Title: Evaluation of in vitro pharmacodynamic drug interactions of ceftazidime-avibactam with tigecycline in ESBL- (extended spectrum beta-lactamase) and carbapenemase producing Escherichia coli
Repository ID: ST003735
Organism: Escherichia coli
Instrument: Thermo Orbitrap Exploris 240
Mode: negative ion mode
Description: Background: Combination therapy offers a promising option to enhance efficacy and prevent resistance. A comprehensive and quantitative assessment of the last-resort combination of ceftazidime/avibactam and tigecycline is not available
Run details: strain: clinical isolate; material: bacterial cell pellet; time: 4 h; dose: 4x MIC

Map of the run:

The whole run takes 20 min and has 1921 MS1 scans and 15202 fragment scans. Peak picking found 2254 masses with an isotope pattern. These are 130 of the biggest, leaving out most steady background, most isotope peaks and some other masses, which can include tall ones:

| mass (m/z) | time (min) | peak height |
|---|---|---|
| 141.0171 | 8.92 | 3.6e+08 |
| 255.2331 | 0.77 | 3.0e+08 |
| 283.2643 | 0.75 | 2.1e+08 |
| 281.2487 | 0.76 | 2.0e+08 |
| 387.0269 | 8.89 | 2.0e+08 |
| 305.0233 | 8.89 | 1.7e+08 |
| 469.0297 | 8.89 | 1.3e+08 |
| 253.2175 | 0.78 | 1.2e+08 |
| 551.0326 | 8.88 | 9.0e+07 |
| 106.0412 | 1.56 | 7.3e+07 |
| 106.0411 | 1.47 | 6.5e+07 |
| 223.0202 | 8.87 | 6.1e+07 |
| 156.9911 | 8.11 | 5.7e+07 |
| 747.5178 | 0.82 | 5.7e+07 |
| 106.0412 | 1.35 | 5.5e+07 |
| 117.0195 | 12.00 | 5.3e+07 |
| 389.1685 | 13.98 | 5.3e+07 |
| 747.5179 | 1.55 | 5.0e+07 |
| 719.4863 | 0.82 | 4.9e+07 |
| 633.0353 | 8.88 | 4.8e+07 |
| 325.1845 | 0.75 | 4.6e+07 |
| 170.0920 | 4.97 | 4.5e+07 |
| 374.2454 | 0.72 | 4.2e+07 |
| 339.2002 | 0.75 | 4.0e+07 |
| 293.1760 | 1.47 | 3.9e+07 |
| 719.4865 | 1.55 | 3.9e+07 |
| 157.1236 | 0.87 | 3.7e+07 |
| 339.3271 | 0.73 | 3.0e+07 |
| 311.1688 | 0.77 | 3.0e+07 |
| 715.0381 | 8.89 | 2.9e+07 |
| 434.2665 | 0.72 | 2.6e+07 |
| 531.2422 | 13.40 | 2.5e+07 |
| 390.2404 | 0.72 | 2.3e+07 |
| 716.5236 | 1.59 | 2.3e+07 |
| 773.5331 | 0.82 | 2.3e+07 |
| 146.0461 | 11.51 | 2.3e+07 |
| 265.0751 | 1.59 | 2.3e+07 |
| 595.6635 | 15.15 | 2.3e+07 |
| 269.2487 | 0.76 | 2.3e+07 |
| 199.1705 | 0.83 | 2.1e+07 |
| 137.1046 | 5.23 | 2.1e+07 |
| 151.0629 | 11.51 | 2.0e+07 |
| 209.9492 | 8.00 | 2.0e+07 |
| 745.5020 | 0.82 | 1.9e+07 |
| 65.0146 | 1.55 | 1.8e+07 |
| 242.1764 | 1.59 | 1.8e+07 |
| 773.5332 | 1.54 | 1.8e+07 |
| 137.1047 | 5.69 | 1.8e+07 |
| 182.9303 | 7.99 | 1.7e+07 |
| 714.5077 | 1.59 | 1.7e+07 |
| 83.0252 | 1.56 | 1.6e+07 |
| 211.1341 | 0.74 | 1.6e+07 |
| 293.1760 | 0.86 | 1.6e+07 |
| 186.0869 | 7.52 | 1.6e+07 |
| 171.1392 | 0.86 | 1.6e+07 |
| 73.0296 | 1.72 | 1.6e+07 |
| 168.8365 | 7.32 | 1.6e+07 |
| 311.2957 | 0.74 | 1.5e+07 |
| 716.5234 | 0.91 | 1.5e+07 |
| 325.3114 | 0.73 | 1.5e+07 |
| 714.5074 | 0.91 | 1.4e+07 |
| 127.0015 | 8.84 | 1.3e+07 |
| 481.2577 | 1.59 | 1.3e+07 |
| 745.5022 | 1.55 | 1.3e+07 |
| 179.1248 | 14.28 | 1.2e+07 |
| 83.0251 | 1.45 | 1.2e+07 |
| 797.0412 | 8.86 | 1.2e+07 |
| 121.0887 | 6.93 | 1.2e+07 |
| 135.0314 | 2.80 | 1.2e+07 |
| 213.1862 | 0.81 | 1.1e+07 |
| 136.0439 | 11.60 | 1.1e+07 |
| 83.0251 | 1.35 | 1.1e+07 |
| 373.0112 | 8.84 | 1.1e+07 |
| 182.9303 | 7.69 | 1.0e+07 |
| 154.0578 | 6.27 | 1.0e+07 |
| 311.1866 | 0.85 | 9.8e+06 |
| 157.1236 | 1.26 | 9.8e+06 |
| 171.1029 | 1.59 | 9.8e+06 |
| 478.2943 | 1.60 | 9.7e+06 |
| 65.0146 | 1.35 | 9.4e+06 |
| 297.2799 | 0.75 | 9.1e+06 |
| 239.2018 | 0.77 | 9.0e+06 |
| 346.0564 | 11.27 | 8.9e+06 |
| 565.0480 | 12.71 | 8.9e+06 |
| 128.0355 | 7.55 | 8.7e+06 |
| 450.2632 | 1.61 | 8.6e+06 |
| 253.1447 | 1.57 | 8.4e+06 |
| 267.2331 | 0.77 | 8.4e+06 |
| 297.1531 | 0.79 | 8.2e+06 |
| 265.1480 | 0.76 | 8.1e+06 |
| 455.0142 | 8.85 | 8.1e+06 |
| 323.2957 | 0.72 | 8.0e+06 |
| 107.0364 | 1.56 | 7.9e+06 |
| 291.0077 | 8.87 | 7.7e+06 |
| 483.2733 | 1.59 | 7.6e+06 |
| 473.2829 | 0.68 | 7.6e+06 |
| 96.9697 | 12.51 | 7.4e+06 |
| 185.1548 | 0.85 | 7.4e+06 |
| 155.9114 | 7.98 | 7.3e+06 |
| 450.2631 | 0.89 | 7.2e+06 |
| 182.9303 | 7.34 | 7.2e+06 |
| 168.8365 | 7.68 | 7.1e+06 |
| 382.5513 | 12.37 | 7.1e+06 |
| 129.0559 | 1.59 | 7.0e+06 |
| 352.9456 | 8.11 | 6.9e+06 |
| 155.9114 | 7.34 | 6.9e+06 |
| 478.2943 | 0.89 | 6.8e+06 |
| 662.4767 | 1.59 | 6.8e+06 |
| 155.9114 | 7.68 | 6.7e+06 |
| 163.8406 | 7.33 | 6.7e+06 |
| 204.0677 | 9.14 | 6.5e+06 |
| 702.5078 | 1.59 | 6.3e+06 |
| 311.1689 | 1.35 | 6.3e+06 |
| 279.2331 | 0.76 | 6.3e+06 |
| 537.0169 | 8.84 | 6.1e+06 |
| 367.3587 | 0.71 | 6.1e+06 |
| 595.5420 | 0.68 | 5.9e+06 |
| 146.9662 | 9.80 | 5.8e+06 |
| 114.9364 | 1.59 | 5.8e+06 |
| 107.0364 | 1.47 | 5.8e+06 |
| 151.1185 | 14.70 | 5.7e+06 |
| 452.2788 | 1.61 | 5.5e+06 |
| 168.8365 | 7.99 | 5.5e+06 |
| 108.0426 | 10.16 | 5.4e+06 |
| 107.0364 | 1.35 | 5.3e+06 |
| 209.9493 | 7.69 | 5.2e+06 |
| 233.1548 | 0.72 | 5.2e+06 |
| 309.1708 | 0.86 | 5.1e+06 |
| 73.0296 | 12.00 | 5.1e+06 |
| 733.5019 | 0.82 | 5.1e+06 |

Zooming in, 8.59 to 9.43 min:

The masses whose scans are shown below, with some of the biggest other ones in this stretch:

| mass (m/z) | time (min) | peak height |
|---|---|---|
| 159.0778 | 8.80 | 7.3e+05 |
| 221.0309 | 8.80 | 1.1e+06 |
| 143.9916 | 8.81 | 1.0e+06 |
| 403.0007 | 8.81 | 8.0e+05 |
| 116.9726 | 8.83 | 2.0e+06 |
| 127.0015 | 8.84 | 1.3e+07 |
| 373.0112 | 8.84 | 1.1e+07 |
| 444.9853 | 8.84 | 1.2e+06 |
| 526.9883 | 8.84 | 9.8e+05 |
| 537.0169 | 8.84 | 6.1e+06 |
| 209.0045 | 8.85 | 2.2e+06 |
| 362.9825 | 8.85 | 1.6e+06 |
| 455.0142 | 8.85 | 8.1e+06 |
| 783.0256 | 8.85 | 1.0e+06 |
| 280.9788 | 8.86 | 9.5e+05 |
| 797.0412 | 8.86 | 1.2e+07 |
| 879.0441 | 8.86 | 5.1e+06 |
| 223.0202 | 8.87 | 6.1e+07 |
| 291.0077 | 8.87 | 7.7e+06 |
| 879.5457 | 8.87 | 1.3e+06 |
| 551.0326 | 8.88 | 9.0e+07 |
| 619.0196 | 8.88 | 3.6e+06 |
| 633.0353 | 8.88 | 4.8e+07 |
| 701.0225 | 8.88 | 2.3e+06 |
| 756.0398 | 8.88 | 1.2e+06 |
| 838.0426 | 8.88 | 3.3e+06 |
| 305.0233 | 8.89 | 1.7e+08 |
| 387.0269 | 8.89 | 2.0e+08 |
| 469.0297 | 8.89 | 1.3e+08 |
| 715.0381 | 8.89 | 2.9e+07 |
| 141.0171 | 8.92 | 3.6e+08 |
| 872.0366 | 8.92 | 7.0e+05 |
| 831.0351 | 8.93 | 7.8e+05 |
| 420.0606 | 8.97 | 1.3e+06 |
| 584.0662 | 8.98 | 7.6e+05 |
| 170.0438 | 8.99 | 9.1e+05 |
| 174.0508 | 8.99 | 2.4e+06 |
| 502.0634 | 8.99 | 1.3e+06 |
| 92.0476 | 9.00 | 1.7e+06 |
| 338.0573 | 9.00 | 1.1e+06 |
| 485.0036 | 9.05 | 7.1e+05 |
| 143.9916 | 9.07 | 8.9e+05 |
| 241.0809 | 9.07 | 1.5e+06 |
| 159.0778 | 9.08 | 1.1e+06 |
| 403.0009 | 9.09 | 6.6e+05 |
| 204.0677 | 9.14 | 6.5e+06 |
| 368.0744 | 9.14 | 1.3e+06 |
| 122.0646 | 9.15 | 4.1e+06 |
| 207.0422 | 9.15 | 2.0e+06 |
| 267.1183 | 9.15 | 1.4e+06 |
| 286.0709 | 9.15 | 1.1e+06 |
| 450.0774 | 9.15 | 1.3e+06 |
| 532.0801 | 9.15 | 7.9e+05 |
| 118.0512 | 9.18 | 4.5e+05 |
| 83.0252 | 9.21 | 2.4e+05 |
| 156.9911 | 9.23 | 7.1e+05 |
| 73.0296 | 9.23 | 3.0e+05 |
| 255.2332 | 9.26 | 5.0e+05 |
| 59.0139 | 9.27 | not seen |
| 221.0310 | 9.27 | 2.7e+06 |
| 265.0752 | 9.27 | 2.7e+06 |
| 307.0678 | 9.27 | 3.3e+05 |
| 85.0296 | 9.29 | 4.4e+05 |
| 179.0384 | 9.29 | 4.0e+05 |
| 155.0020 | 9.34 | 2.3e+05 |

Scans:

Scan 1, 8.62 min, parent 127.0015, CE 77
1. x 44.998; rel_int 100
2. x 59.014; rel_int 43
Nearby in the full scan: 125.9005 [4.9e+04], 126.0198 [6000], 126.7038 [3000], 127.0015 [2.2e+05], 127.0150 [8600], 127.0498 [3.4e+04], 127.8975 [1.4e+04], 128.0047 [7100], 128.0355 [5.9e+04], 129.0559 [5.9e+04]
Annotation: Probably not a sample metabolite as such: salt cluster ion, C3H4O4Na-. (p = 0.97)

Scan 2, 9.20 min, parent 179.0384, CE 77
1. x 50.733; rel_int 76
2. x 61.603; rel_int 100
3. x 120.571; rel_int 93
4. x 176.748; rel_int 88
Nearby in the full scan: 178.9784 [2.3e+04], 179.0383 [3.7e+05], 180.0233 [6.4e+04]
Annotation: Best ion formula, uncertain: C6H11O4S-. A better scan would help confirm this. Some main peaks are unassigned, so the spectrum may be mixed.

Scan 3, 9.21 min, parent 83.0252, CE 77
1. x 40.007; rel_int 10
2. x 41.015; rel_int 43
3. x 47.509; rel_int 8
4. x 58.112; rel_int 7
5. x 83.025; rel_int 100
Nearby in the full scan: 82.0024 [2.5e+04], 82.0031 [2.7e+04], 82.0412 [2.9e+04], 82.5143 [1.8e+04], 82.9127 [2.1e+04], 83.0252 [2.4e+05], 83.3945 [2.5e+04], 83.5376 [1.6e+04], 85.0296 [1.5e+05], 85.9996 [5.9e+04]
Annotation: Mass differences fit C2H2O to 41.015. Likely formula C3H4N2O ([M-H]-, ion C3H3N2O-). (p = 0.98).
Structure candidates for C3H4N2O [M-H]-, most likely first:
- N-cyanoacetamide, CC(=O)NC#N (0.45)
- other (0.55)

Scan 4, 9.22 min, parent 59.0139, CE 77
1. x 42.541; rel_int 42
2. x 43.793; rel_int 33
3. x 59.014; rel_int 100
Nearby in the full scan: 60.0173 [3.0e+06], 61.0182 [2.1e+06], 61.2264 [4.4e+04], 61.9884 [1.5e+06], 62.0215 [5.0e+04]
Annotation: Ion formula C2H3O2-; adduct and structure open. A better scan would help confirm this.

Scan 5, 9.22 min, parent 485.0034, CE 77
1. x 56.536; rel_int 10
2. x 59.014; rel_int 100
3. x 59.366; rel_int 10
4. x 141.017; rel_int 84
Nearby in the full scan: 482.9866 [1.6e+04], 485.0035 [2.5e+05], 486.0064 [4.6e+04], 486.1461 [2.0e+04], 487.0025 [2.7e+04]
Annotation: Probably not a sample metabolite as such: salt cluster ion, C12H18O12Na4K-. (p = 0.81)

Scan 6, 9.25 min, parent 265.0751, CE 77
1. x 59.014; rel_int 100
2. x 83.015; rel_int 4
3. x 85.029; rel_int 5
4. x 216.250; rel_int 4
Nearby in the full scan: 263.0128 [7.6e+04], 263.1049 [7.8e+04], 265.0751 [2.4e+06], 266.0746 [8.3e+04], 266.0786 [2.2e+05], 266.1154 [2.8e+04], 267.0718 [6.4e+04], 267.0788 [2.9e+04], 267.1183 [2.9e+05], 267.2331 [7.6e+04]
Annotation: Best ion formula, uncertain: C10H17O6S-. (p = 0.52)

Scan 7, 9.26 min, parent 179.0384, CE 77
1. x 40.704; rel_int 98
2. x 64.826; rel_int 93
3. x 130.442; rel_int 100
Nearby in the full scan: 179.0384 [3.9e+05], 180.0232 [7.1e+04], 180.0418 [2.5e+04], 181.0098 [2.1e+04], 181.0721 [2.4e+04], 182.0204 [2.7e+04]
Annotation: Best ion formula, uncertain: C6H11O4S-. A better scan would help confirm this. Some main peaks are unassigned, so the spectrum may be mixed.

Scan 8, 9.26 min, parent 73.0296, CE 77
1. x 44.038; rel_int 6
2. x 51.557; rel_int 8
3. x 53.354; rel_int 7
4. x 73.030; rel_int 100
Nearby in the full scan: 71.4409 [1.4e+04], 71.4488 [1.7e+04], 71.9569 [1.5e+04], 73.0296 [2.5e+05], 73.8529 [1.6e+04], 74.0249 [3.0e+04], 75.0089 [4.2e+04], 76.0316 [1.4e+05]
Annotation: Ion formula C3H5O2-; adduct and structure open. A better scan would help confirm this.

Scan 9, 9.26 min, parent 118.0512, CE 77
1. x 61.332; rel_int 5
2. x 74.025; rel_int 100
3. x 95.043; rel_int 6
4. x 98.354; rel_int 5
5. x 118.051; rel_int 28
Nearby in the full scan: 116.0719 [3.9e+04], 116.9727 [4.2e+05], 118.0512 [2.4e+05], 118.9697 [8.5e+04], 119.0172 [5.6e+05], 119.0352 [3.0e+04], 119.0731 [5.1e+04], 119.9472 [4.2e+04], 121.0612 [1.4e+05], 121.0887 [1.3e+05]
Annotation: Likely formula C4H9NO3 ([M-H]-, ion C4H8NO3-). A better scan would help confirm this. (p = 0.91).
Structure candidates for C4H9NO3 [M-H]-, most likely first:
- threonine, CC(O)C(N)C(=O)O (0.32)
- O-methylserine, COCC(N)C(=O)O (0.05)
- other (0.63)

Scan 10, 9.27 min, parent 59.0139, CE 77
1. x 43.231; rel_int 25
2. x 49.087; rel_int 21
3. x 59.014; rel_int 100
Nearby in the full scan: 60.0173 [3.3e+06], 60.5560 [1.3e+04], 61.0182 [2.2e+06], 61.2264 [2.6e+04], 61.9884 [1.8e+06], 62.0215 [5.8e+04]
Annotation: Ion formula C2H3O2-; adduct and structure open. A better scan would help confirm this.

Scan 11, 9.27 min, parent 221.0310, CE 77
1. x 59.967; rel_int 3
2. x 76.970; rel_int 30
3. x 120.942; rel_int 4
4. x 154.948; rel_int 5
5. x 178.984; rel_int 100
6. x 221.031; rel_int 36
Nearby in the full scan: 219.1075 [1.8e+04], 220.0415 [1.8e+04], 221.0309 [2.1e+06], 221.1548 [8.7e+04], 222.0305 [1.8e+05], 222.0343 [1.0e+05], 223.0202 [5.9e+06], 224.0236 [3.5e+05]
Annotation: Likely inorganic or metal-containing ion. (p = 0.80)

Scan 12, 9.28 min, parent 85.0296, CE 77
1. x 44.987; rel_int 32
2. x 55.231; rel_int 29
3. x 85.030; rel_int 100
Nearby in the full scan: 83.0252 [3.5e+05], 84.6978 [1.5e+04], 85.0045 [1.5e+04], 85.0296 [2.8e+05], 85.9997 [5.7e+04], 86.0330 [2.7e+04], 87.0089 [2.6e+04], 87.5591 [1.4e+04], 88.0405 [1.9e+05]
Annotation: Ion formula C4H5O2-; adduct and structure open. A better scan would help confirm this.

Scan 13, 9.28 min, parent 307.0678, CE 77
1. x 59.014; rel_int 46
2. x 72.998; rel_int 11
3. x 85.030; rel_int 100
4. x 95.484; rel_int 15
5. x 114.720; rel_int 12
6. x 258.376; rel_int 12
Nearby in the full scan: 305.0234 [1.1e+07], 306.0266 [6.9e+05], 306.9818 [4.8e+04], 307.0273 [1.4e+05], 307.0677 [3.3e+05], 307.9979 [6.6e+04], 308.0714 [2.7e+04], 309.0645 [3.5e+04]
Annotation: Best ion formula, uncertain: C11H15O10-. (p = 0.85).
Structure candidates for C11H16O10 [M-H]-, most likely first:
- diacetyl 2-(2,3-dihydroxypropoxy)-3-hydroxybutanedioate, CC(=O)OC(=O)C(O)C(OCC(O)CO)C(=O)OC(C)=O (0.09)
- 2,3-diacetyloxy-4-(2,3-dihydroxypropoxy)-4-oxobutanoic acid, CC(=O)OC(C(=O)O)C(OC(C)=O)C(=O)OCC(O)CO (0.04)
- acetyl (2R,3R,4R)-2,3-bis(acetylperoxy)-4-hydroxypentanoate, CC(=O)OOC(C(=O)OC(C)=O)C(OOC(C)=O)C(C)O (0.03)
- other (0.84)

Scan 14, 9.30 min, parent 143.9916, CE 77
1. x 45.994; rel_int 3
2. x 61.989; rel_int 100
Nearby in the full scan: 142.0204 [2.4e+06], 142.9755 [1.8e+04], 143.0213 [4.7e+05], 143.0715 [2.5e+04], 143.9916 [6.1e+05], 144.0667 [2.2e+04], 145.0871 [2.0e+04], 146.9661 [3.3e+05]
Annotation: Probably not a sample metabolite as such: salt cluster ion, C2H3NO5Na-. (p = 0.97)

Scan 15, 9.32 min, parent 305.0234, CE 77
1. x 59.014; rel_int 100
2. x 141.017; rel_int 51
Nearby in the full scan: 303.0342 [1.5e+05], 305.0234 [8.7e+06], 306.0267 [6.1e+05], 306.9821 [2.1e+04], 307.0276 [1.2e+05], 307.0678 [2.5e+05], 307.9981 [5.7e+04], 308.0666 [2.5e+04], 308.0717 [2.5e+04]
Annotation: Probably not a sample metabolite as such: salt cluster ion, C8H12O8Na3-. (p = 0.97)

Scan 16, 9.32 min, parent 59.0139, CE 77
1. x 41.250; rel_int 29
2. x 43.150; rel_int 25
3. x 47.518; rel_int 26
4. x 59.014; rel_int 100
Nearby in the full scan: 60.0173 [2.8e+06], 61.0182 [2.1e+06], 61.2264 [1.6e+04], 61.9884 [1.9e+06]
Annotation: Ion formula C2H3O2-; adduct and structure open. A better scan would help confirm this.

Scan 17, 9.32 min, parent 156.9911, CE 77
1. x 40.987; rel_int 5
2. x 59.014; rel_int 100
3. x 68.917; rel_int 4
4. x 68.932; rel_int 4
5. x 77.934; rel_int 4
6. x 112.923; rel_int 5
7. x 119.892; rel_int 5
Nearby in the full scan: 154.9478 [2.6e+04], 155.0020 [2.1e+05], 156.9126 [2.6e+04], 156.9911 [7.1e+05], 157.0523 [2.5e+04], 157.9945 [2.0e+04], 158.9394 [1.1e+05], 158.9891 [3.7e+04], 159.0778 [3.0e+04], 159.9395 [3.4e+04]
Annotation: Mass differences fit H3PO4 to 59.014. No formula scored well. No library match.

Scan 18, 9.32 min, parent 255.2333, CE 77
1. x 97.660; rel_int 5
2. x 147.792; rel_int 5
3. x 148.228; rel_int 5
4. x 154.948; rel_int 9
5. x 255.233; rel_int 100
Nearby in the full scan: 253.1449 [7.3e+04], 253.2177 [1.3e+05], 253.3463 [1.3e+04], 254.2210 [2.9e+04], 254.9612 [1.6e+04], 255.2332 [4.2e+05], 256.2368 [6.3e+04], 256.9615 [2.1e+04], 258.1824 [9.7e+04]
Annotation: Ion formula C16H31O2-; adduct and structure open. A better scan would help confirm this.

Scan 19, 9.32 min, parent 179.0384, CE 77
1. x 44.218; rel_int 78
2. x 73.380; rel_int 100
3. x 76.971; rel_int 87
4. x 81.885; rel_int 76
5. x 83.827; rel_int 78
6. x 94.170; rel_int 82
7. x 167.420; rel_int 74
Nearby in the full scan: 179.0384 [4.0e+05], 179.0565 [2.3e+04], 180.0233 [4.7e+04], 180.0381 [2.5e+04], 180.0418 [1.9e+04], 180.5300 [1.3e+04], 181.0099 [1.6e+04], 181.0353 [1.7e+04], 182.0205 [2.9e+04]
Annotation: Best ion formula, uncertain: C6H11O4S-. A better scan would help confirm this. Some main peaks are unassigned, so the spectrum may be mixed.

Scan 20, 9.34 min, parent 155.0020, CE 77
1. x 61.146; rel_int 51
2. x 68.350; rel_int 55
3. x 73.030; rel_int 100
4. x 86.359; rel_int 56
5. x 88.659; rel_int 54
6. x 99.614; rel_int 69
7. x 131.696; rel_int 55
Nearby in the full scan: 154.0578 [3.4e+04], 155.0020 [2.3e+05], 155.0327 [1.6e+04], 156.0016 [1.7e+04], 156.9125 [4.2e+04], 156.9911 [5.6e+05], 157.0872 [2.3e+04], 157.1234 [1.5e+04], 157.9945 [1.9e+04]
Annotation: Best ion formula, uncertain: C3H7O5S-. A better scan would help confirm this. Some main peaks are unassigned, so the spectrum may be mixed.

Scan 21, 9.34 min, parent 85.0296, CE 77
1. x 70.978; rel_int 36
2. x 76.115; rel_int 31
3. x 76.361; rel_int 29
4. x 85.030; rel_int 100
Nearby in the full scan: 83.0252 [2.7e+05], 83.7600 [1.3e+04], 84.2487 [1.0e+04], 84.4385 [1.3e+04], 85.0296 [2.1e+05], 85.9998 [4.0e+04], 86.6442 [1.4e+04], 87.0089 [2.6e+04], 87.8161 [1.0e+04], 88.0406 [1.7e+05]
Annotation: Ion formula C4H5O2-; adduct and structure open. A better scan would help confirm this.

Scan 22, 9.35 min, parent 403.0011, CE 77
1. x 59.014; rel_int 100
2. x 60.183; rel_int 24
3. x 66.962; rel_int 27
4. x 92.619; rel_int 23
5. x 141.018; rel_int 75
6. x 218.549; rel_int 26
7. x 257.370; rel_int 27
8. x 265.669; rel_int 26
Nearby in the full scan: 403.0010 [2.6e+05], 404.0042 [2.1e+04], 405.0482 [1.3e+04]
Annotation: Probably not a sample metabolite as such: salt cluster ion, C10H15O10Na3K-. (p = 0.96)

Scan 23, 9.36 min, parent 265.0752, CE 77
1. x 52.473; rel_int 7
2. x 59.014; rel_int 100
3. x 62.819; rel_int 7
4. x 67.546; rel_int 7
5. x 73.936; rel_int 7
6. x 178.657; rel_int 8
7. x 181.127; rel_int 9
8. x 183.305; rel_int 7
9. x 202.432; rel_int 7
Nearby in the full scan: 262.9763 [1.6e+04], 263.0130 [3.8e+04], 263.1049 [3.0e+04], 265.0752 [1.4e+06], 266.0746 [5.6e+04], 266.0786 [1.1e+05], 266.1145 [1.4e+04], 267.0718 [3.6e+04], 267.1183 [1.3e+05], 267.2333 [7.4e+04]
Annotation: Best ion formula, uncertain: C10H17O6S-. (p = 0.62)

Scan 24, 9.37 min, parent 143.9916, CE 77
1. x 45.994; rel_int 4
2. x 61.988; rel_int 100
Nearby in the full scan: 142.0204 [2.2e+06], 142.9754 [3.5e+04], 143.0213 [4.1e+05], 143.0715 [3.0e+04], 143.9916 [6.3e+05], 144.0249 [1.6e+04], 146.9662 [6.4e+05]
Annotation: Probably not a sample metabolite as such: salt cluster ion, C2H3NO5Na-. (p = 0.97)

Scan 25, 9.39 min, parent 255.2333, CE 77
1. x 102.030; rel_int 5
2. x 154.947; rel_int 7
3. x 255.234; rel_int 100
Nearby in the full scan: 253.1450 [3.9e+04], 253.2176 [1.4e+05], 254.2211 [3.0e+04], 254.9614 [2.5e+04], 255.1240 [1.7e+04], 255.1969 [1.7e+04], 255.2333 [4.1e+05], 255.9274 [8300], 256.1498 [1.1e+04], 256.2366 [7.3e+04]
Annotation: Ion formula C16H31O2-; adduct and structure open. A better scan would help confirm this.

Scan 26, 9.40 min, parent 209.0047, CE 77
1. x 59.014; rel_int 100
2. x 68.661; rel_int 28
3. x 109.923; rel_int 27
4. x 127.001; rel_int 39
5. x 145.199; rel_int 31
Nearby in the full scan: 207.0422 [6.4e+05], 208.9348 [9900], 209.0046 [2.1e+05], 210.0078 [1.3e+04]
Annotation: Probably not a sample metabolite as such: salt cluster ion, C5H7O6Na2-. A better scan would help confirm this. (p = 0.94)

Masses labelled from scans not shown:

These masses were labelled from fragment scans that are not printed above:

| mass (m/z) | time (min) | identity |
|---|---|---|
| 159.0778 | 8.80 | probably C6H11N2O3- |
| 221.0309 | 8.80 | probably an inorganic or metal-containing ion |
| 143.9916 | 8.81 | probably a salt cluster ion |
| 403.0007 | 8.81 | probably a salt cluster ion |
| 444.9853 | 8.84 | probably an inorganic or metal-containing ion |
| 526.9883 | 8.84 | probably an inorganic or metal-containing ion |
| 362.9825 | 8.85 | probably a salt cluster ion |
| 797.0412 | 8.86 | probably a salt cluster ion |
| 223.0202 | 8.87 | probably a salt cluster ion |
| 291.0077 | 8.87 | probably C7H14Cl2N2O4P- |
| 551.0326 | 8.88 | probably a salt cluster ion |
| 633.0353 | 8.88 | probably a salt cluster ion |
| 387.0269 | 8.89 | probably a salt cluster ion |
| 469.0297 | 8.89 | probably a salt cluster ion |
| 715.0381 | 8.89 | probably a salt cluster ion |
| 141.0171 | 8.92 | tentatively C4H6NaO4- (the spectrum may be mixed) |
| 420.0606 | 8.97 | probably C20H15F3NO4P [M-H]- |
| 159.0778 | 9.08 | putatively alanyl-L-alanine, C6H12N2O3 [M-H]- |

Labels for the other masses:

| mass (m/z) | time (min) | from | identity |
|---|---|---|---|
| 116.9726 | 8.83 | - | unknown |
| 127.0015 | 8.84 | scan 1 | probably a salt cluster ion |
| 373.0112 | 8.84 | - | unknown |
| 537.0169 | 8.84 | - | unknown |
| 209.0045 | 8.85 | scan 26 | probably a salt cluster ion |
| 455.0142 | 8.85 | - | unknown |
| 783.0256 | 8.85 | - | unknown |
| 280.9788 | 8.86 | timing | probably [M+Cl]- of the molecule that gives 291.0077 (C6H13Cl2N2O2P) |
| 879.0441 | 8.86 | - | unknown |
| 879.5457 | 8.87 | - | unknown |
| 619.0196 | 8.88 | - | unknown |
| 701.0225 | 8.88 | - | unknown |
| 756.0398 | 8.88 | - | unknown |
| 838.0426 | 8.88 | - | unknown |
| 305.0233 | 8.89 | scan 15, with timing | probably [M+CH3COO]- of the molecule that gives 291.0077 (C6H13Cl2N2O2P) |
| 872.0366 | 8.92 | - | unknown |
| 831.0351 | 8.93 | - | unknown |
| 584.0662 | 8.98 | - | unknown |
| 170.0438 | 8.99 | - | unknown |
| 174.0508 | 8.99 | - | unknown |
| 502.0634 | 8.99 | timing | probably [M-H+CH3COONa]- of the molecule that gives 420.0606 (C20H15F3NO4P) |
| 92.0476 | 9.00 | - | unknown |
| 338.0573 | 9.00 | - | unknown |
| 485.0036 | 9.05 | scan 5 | probably a salt cluster ion |
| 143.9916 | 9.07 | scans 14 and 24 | probably a salt cluster ion |
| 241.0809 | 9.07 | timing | probably [M-H+CH3COONa]- of the molecule that gives 159.0778 (putatively alanyl-L-alanine) |
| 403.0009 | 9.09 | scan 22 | probably a salt cluster ion |
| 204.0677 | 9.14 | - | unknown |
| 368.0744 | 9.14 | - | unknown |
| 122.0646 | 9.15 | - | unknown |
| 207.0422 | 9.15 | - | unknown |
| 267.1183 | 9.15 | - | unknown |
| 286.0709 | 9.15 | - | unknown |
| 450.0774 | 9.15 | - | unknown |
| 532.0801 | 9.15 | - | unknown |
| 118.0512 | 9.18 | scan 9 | probably C4H9NO3 [M-H]- |
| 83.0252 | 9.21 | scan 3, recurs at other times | probably C3H4N2O [M-H]- (perhaps background, or a peak's tail) |
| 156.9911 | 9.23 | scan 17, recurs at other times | unknown (perhaps background, or a peak's tail) |
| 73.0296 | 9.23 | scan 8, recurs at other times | probably C3H5O2- (perhaps background, or a peak's tail) |
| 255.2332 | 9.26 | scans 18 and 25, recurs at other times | probably C16H31O2- (perhaps background, or a peak's tail) |
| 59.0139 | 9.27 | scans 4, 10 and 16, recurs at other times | probably C2H3O2- (not in the survey scan, so doubtful) (perhaps background, or a peak's tail) |
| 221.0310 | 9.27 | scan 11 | probably an inorganic or metal-containing ion |
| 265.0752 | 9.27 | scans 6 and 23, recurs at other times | tentatively C10H17O6S- (perhaps background, or a peak's tail) |
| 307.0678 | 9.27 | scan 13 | tentatively C11H15O10- |
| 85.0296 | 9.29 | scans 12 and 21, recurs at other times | probably C4H5O2- (perhaps background, or a peak's tail) |
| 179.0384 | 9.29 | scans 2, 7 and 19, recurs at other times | tentatively C6H11O4S- (the spectrum may be mixed) (perhaps background, or a peak's tail) |
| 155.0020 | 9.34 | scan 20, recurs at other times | tentatively C3H7O5S- (the spectrum may be mixed) (perhaps background, or a peak's tail) |

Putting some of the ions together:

- At 8.87 min, 3 masses probably come from one molecule, C6H13Cl2N2O2P: 291.0077 [M+HCOO]-, 305.0233 [M+CH3COO]- and 280.9788 [M+Cl]-.
- At 8.97 min, 2 masses probably come from one molecule, C20H15F3NO4P: 420.0606 [M-H]- and 502.0634 [M-H+CH3COONa]-.
- At 9.08 min, 2 masses probably come from one molecule, putatively alanyl-L-alanine (C6H12N2O3): 159.0778 [M-H]- and 241.0809 [M-H+CH3COONa]-.